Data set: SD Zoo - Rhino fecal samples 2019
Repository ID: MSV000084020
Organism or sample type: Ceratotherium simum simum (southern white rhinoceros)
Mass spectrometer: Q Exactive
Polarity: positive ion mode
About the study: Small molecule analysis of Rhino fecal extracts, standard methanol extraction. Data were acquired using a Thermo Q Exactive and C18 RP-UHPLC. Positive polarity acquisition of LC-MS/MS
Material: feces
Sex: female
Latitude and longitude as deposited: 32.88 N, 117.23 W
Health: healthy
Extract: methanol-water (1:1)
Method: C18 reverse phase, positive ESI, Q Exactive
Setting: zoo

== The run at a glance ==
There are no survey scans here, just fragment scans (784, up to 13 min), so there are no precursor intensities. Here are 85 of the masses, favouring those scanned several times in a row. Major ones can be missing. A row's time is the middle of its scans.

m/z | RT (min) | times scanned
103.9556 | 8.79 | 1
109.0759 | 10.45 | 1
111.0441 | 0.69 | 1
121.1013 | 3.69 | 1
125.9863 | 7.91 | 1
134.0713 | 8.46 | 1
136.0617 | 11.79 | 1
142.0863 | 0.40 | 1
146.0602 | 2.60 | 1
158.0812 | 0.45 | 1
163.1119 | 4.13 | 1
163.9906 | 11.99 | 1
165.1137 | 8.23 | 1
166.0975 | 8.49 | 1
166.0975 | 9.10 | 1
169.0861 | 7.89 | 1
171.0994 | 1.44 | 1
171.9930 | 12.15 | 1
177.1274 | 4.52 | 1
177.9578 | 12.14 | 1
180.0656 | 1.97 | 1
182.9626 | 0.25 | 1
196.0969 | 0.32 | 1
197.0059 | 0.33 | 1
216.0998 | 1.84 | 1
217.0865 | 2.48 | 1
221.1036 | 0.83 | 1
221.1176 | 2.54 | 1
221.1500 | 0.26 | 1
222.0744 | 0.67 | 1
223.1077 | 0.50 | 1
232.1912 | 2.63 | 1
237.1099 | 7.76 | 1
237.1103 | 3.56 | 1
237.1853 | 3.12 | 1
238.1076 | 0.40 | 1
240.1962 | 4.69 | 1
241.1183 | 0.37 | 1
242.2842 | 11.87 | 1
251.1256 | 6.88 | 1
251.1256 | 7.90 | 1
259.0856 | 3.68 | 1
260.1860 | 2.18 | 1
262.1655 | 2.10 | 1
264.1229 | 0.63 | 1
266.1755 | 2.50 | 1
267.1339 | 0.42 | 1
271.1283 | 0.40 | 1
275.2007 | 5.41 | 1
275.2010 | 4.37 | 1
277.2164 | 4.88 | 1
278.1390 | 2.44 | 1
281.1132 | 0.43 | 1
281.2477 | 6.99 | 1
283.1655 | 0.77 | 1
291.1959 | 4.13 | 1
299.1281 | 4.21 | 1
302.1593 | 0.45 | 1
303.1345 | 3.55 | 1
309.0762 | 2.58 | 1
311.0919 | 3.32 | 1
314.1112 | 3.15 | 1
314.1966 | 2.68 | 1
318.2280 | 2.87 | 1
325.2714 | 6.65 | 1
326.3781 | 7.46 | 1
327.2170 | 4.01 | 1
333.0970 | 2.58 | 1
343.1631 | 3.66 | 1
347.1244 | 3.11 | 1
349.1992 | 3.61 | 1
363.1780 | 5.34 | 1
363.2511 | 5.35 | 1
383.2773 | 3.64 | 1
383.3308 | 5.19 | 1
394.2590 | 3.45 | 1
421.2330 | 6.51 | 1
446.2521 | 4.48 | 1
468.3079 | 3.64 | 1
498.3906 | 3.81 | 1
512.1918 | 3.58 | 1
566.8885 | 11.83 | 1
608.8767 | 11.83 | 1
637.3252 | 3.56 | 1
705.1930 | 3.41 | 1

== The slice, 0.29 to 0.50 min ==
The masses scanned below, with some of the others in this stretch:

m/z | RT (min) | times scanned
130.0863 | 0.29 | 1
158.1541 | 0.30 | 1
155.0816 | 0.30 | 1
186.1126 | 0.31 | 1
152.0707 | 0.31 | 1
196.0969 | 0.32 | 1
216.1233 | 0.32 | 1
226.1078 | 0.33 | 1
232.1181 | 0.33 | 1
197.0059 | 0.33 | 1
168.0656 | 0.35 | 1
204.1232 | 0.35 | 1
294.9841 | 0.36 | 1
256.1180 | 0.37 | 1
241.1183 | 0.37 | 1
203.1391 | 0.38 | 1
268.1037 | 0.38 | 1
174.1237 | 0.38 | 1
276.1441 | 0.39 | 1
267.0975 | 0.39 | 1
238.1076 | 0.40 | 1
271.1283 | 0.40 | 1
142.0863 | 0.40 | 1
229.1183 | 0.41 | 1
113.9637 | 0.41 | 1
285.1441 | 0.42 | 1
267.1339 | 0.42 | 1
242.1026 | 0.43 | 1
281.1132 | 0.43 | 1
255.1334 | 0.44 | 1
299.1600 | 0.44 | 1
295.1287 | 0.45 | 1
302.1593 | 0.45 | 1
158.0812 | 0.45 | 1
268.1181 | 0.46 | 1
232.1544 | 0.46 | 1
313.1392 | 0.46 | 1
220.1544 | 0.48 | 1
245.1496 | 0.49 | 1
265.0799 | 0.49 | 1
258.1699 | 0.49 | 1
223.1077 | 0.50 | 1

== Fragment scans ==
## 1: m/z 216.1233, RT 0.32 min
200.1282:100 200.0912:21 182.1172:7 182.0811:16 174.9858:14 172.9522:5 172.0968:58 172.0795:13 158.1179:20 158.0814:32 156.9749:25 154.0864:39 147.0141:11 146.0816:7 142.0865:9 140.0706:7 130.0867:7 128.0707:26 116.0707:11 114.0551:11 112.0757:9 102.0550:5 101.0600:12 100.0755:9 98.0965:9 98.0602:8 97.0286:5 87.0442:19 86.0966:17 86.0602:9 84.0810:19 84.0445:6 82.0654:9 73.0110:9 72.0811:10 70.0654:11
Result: C10H18NO4+; most likely C10H17NO4 as [M+H]+. No structure assigned. (p = 0.81).
Fragment ions:
200.0912: C9H14NO4+
182.0811: C9H12NO3+
172.0968: C8H14NO3+
158.1179: C8H16NO2+
158.0814: C7H12NO3+
154.0864: C8H12NO2+
146.0816: C6H12NO3+
142.0865: C7H12NO2+
140.0706: C7H10NO2+
130.0867: C6H12NO2+
128.0707: C6H10NO2+
116.0707: C5H10NO2+
114.0551: C5H8NO2+
112.0757: C6H10NO+
102.0550: C4H8NO2+
101.0600: C5H9O2+
100.0755: C5H10NO+
98.0965: C6H12N+
98.0602: C5H8NO+
97.0286: C5H5O2+
87.0442: C4H7O2+
86.0966: C5H12N+
86.0602: C4H8NO+
84.0810: C5H10N+
84.0445: C4H6NO+
82.0654: C5H8N+
72.0811: C4H10N+
70.0654: C4H8N+

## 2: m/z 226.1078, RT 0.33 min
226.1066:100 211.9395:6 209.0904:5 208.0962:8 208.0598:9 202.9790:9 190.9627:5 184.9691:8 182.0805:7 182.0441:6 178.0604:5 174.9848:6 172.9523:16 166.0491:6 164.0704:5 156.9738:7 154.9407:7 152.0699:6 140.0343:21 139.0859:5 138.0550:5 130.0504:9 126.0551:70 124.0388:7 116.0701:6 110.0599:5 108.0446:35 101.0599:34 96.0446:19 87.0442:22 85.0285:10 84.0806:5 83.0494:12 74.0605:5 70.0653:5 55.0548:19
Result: C11H16NO4+; most likely C11H15NO4 as [M+H]+. No structure assigned. (p = 0.84).
Fragment ions:
226.1066: C11H16NO4+ precursor
208.0962: C11H14NO3+
182.0805: C9H12NO3+
182.0441: C8H8NO4+
166.0491: C8H8NO3+
164.0704: C9H10NO2+
152.0699: C8H10NO2+
140.0343: C6H6NO3+
138.0550: C7H8NO2+
130.0504: C5H8NO3+
126.0551: C6H8NO2+
124.0388: C6H6NO2+
116.0701: C5H10NO2+
110.0599: C6H8NO+
108.0446: C6H6NO+
101.0599: C5H9O2+
96.0446: C5H6NO+
87.0442: C4H7O2+
85.0285: C4H5O2+
84.0806: C5H10N+
83.0494: C5H7O+
74.0605: C3H8NO+
70.0653: C4H8N+
55.0548: C4H7+

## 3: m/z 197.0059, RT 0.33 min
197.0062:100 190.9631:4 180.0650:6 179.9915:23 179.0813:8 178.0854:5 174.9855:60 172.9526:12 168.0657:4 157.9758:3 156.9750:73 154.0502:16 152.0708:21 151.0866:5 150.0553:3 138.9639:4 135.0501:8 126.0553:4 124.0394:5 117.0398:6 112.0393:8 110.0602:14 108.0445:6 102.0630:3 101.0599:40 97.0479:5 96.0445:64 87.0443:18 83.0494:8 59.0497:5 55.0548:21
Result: Ion formula C6H6NaO6+; adduct and structure open. This ion alone may not settle the call.

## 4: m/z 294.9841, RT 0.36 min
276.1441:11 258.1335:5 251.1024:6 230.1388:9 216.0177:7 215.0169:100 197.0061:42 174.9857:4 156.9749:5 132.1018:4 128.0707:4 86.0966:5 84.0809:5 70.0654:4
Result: Losses from the precursor: HPO3 to 215.0169, H3PO4 to 197.0061. By mass alone: 86.0966 C5H12N+, 84.0809 C5H10N+.

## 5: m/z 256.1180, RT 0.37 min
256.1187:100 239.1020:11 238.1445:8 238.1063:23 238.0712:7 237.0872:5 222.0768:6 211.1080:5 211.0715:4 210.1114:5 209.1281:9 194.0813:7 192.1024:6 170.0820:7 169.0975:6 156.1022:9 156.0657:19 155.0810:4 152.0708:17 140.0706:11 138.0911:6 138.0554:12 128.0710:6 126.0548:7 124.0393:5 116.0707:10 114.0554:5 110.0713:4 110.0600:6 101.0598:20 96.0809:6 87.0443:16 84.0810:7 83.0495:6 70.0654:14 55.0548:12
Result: C12H18NO5+; most likely C12H17NO5 as [M+H]+. No structure assigned. (p = 0.77).
Fragment ions:
256.1187: C12H18NO5+ precursor
222.0768: C11H12NO4+
194.0813: C10H12NO3+
192.1024: C11H14NO2+
170.0820: C8H12NO3+
156.1022: C8H14NO2+
156.0657: C7H10NO3+
152.0708: C8H10NO2+
140.0706: C7H10NO2+
138.0911: C8H12NO+
138.0554: C7H8NO2+
128.0710: C6H10NO2+
126.0548: C6H8NO2+
124.0393: C6H6NO2+
116.0707: C5H10NO2+
114.0554: C5H8NO2+
110.0600: C6H8NO+
101.0598: C5H9O2+
96.0809: C6H10N+
87.0443: C4H7O2+
84.0810: C5H10N+
83.0495: C5H7O+
70.0654: C4H8N+
55.0548: C4H7+

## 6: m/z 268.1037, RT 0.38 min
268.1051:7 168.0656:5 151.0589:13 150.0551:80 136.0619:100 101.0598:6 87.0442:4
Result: Likely Adenosine, Nc1ncnc2c1ncn2C1OC(CO)C(O)C1O (C10H13N5O4, [M+H]+). (p = 0.75). Likely class: Purine nucleosides.
Candidates for C10H13N5O4 [M+H]+, with the chance of each:
0.75 Adenosine, Nc1ncnc2c1ncn2C1OC(CO)C(O)C1O
0.25 none of these
Fragment ions:
268.1051: C10H14N5O4+ precursor
168.0656: C8H10NO3+
150.0551: C8H8NO2+
136.0619: C5H6N5+ protonated adenine
101.0598: C5H9O2+
87.0442: C4H7O2+

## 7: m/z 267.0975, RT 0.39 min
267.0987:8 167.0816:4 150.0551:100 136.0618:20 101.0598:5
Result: By mass alone: 136.0618 C5H6N5+, 101.0598 C5H9O2+. Formula candidates: C12H15N2O5+, score 0.27.

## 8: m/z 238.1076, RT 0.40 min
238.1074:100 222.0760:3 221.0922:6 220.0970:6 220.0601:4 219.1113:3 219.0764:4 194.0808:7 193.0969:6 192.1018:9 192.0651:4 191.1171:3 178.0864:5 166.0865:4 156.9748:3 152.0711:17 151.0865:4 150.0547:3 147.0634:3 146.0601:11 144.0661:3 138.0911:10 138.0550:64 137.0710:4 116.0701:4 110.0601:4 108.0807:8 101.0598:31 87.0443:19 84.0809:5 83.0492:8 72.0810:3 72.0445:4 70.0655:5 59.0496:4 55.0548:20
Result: Comes out with scan 5, and the two masses fit one molecule, C12H17NO5, as [M+H]+ there and [M+H-H2O]+ here. So this ion is probably C12H16NO4+.
Fragment ions:
238.1074: C12H16NO4+ precursor
222.0760: C11H12NO4+
220.0970: C12H14NO3+
194.0808: C10H12NO3+
192.1018: C11H14NO2+
192.0651: C10H10NO3+
178.0864: C10H12NO2+
166.0865: C9H12NO2+
152.0711: C8H10NO2+
150.0547: C8H8NO2+
146.0601: C9H8NO+
144.0661: C6H10NO3+
138.0911: C8H12NO+
138.0550: C7H8NO2+
116.0701: C5H10NO2+
110.0601: C6H8NO+
108.0807: C7H10N+
101.0598: C5H9O2+
87.0443: C4H7O2+
84.0809: C5H10N+
83.0492: C5H7O+
72.0810: C4H10N+
72.0445: C3H6NO+
70.0655: C4H8N+
59.0496: C3H7O+
55.0548: C4H7+

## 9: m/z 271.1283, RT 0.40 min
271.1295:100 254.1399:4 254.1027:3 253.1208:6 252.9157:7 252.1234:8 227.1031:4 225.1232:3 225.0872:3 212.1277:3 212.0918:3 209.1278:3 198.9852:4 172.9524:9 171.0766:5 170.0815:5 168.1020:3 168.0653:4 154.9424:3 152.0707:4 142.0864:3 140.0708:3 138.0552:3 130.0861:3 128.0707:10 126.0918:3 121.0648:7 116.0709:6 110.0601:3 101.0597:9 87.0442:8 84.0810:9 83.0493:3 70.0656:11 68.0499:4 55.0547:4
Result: C12H19N2O5+; most likely C12H18N2O5 as [M+H]+. No structure assigned. (p = 0.72). Likely class: Carboxylic acids and derivatives. A better scan would help confirm this.
Fragment ions:
271.1295: C12H19N2O5+ precursor
254.1027: C12H16NO5+
227.1031: C10H15N2O4+
225.1232: C11H17N2O3+
225.0872: C10H13N2O4+
212.1277: C11H18NO3+
212.0918: C10H14NO4+
209.1278: C11H17N2O2+
171.0766: C7H11N2O3+
170.0815: C8H12NO3+
168.1020: C9H14NO2+
168.0653: C8H10NO3+
152.0707: C8H10NO2+
142.0864: C7H12NO2+
140.0708: C7H10NO2+
138.0552: C7H8NO2+
130.0861: C6H12NO2+
128.0707: C6H10NO2+
126.0918: C7H12NO+
121.0648: C8H9O+
116.0709: C5H10NO2+
110.0601: C6H8NO+
101.0597: C5H9O2+
87.0442: C4H7O2+
84.0810: C5H10N+
83.0493: C5H7O+
70.0656: C4H8N+
68.0499: C4H6N+
55.0547: C4H7+

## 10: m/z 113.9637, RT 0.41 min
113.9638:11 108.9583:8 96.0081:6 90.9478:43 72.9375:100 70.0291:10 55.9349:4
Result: Probably not a sample metabolite as such: iron adduct ion, FeC2H4NO+. (p = 0.97)

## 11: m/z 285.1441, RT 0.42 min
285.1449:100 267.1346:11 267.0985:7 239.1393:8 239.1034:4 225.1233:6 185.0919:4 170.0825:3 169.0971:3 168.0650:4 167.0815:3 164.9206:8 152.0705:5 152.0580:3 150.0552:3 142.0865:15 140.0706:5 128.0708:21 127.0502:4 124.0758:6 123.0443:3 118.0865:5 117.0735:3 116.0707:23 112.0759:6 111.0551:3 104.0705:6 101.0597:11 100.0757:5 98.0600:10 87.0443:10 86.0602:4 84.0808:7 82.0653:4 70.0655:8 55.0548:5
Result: Tentative composition C13H21N2O5+. (p = 0.79). Likely class: Carboxylic acids and derivatives. A better scan would help confirm this.
Fragment ions:
285.1449: C13H21N2O5+ precursor
267.1346: C13H19N2O4+
239.1393: C12H19N2O3+
239.1034: C11H15N2O4+
225.1233: C11H17N2O3+
185.0919: C8H13N2O3+
169.0971: C8H13N2O2+
168.0650: C8H10NO3+
167.0815: C8H11N2O2+
152.0705: C8H10NO2+
152.0580: C7H8N2O2+•
150.0552: C8H8NO2+
142.0865: C7H12NO2+
140.0706: C7H10NO2+
128.0708: C6H10NO2+
127.0502: C5H7N2O2+
124.0758: C7H10NO+
123.0443: C7H7O2+
118.0865: C5H12NO2+
116.0707: C5H10NO2+
112.0759: C6H10NO+
111.0551: C5H7N2O+
104.0705: C4H10NO2+
101.0597: C5H9O2+
100.0757: C5H10NO+
98.0600: C5H8NO+
87.0443: C4H7O2+
86.0602: C4H8NO+
84.0808: C5H10N+
82.0653: C5H8N+
70.0655: C4H8N+
55.0548: C4H7+

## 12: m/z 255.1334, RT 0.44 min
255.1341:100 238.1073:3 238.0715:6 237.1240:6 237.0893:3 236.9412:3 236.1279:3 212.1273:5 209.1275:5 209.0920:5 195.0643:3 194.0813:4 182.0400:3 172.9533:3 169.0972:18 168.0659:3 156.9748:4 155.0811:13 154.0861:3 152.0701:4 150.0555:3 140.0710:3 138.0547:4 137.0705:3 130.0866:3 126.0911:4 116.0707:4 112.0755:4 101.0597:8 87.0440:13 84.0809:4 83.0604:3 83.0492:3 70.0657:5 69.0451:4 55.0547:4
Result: Ion formula C12H19N2O4+; adduct and structure open. A better scan would help confirm this. (p = 0.91).
Fragment ions:
255.1341: C12H19N2O4+ precursor
238.1073: C12H16NO4+
237.1240: C12H17N2O3+
209.0920: C10H13N2O3+
194.0813: C10H12NO3+
169.0972: C8H13N2O2+
168.0659: C8H10NO3+
155.0811: C7H11N2O2+
154.0861: C8H12NO2+
152.0701: C8H10NO2+
150.0555: C8H8NO2+
140.0710: C7H10NO2+
138.0547: C7H8NO2+
137.0705: C7H9N2O+
130.0866: C6H12NO2+
126.0911: C7H12NO+
116.0707: C5H10NO2+
112.0755: C6H10NO+
101.0597: C5H9O2+
87.0440: C4H7O2+
84.0809: C5H10N+
83.0604: C4H7N2+
83.0492: C5H7O+
70.0657: C4H8N+
69.0451: C3H5N2+
55.0547: C4H7+

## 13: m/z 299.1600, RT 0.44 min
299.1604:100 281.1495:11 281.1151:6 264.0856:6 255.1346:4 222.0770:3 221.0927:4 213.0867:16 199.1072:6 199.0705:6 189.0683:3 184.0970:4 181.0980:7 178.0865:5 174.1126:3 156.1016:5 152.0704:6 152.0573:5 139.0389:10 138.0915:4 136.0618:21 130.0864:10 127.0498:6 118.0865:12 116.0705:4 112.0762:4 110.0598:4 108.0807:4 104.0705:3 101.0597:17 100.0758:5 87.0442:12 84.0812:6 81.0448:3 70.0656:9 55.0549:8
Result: Tentative composition C14H23N2O5+. A better scan would help confirm this. (p = 0.89).
Fragment ions:
299.1604: C14H23N2O5+ precursor
281.1495: C14H21N2O4+
255.1346: C12H19N2O4+
222.0770: C11H12NO4+
221.0927: C11H13N2O3+
213.0867: C9H13N2O4+
199.1072: C9H15N2O3+
184.0970: C9H14NO3+
181.0980: C9H13N2O2+
178.0865: C10H12NO2+
174.1126: C8H16NO3+
156.1016: C8H14NO2+
152.0704: C8H10NO2+
139.0389: C7H7O3+
138.0915: C8H12NO+
130.0864: C6H12NO2+
127.0498: C5H7N2O2+
118.0865: C5H12NO2+
116.0705: C5H10NO2+
112.0762: C6H10NO+
110.0598: C6H8NO+
108.0807: C7H10N+
104.0705: C4H10NO2+
101.0597: C5H9O2+
100.0758: C5H10NO+
87.0442: C4H7O2+
84.0812: C5H10N+
81.0448: C4H5N2+
70.0656: C4H8N+
55.0549: C4H7+

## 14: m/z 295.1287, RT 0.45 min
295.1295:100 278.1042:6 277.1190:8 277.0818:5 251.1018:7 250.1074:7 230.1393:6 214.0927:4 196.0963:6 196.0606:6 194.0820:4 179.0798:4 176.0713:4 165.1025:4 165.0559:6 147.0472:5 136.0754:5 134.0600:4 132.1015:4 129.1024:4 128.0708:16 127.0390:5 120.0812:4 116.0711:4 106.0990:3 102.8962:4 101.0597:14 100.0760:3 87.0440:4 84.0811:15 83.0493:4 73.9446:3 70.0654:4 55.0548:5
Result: C14H19N2O5+; most likely C14H18N2O5 as [M+H]+. No structure assigned. A better scan would help confirm this. (p = 0.86).
Candidates for C14H18N2O5 [M+H]+, with the chance of each:
0.39 NC(Cc1ccc(O)c(O)c1)C(=O)N1CCCC1C(=O)O
0.17 O=C(O)C(Cc1ccc(O)c(O)c1)NC(=O)C1CCCN1
0.44 none of these
Fragment ions:
295.1295: C14H19N2O5+ precursor
277.1190: C14H17N2O4+
250.1074: C13H16NO4+
196.0963: C10H14NO3+
196.0606: C9H10NO4+
194.0820: C10H12NO3+
176.0713: C10H10NO2+
165.1025: C9H13N2O+
165.0559: C9H9O3+
136.0754: C8H10NO+
134.0600: C8H8NO+
132.1015: C6H14NO2+
129.1024: C6H13N2O+
128.0708: C6H10NO2+
127.0390: C6H7O3+
120.0812: C8H10N+
116.0711: C5H10NO2+
101.0597: C5H9O2+
100.0760: C5H10NO+
87.0440: C4H7O2+
84.0811: C5H10N+
83.0493: C5H7O+
70.0654: C4H8N+
55.0548: C4H7+

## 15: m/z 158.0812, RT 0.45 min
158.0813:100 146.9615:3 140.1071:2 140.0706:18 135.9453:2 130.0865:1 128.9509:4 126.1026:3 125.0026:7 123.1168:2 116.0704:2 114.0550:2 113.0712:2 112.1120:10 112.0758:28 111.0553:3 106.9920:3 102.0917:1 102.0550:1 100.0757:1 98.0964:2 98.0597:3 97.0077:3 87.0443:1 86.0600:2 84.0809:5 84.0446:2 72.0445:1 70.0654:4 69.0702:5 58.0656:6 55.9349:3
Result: C7H12NO3+; most likely C7H11NO3 as [M+H]+. No structure assigned. (p = 0.81).
Fragment ions:
158.0813: C7H12NO3+ precursor
140.0706: C7H10NO2+
130.0865: C6H12NO2+
116.0704: C5H10NO2+
114.0550: C5H8NO2+
112.0758: C6H10NO+
102.0917: C5H12NO+
102.0550: C4H8NO2+
100.0757: C5H10NO+
98.0597: C5H8NO+
87.0443: C4H7O2+
86.0600: C4H8NO+
84.0809: C5H10N+
84.0446: C4H6NO+
72.0445: C3H6NO+
70.0654: C4H8N+
69.0702: C5H9+
58.0656: C3H8N+

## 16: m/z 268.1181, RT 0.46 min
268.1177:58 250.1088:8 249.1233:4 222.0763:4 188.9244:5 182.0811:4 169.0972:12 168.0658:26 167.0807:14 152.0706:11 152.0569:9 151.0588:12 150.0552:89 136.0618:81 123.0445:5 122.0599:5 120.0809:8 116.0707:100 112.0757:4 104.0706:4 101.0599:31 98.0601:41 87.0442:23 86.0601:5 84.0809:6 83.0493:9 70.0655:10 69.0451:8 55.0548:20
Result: C13H18NO5+; most likely C13H17NO5 as [M+H]+. No structure assigned. (p = 0.75).
Fragment ions:
268.1177: C13H18NO5+ precursor
222.0763: C11H12NO4+
182.0811: C9H12NO3+
168.0658: C8H10NO3+
152.0706: C8H10NO2+
150.0552: C8H8NO2+
123.0445: C7H7O2+
122.0599: C7H8NO+
120.0809: C8H10N+
116.0707: C5H10NO2+
112.0757: C6H10NO+
104.0706: C4H10NO2+
101.0599: C5H9O2+
98.0601: C5H8NO+
87.0442: C4H7O2+
86.0601: C4H8NO+
84.0809: C5H10N+
83.0493: C5H7O+
70.0655: C4H8N+
55.0548: C4H7+

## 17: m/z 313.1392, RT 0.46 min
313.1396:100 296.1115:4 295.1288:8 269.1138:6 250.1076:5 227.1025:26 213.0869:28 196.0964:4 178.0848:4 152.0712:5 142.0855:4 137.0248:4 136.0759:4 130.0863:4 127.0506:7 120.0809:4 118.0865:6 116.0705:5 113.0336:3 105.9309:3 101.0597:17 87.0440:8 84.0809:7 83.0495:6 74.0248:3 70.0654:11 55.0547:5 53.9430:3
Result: Tentative composition C14H21N2O6+. A better scan would help confirm this. (p = 0.69).
Candidates for C14H20N2O6 [M+H]+, with the chance of each:
0.10 CC(C)(C)OC(=O)N1CCCC1C(=O)ON1C(=O)CCC1=O
0.90 none of these
Fragment ions:
313.1396: C14H21N2O6+ precursor
295.1288: C14H19N2O5+
269.1138: C12H17N2O5+
250.1076: C13H16NO4+
227.1025: C10H15N2O4+
213.0869: C9H13N2O4+
196.0964: C10H14NO3+
152.0712: C8H10NO2+
142.0855: C7H12NO2+
136.0759: C8H10NO+
130.0863: C6H12NO2+
127.0506: C5H7N2O2+
120.0809: C8H10N+
118.0865: C5H12NO2+
116.0705: C5H10NO2+
101.0597: C5H9O2+
87.0440: C4H7O2+
84.0809: C5H10N+
83.0495: C5H7O+
70.0654: C4H8N+
55.0547: C4H7+

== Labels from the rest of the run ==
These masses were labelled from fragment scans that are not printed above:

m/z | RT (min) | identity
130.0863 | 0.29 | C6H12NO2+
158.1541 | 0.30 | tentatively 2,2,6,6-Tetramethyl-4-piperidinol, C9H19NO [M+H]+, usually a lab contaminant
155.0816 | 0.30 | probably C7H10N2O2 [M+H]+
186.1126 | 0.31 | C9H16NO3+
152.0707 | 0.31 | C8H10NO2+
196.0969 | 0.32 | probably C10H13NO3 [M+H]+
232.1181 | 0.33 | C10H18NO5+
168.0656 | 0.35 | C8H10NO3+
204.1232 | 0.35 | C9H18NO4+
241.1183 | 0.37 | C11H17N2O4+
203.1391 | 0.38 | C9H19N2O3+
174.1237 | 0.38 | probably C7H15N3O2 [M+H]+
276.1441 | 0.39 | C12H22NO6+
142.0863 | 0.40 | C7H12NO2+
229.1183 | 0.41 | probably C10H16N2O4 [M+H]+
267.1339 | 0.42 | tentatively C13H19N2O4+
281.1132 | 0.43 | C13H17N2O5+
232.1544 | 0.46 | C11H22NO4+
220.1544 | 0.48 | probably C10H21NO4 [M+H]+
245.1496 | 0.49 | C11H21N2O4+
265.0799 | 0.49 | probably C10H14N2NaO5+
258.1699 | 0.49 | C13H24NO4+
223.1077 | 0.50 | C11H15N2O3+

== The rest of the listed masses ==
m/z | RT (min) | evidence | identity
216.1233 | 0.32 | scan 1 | probably C10H17NO4 [M+H]+
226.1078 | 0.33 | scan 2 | probably C11H15NO4 [M+H]+
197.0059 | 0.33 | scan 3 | probably C6H6NaO6+
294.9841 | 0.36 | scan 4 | not assigned
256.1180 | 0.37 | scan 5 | probably C12H17NO5 [M+H]+
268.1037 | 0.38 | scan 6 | likely Adenosine, C10H13N5O4 [M+H]+
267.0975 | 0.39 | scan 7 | not assigned
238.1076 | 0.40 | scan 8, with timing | probably [M+H-H2O]+ of the molecule that gives 256.1180 (C12H17NO5)
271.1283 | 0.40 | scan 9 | probably C12H18N2O5 [M+H]+
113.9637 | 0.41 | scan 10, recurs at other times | probably an iron adduct ion (perhaps background, or a peak's tail)
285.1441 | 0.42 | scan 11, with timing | probably [M+NH4]+ of the molecule that gives 268.1181 (C13H17NO5)
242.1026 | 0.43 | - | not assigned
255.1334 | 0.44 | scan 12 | probably C12H19N2O4+
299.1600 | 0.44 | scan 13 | tentatively C14H23N2O5+
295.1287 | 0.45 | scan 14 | probably C14H18N2O5 [M+H]+
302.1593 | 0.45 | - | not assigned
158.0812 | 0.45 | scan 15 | probably C7H11NO3 [M+H]+
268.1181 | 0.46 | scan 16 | probably C13H17NO5 [M+H]+
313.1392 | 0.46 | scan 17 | tentatively C14H21N2O6+

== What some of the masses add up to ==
- At 0.37 min, 2 masses probably come from one molecule, C12H17NO5: 256.1180 [M+H]+ and 238.1076 [M+H-H2O]+.
- At 0.46 min, 2 masses probably come from one molecule, C13H17NO5: 268.1181 [M+H]+ and 285.1441 [M+NH4]+.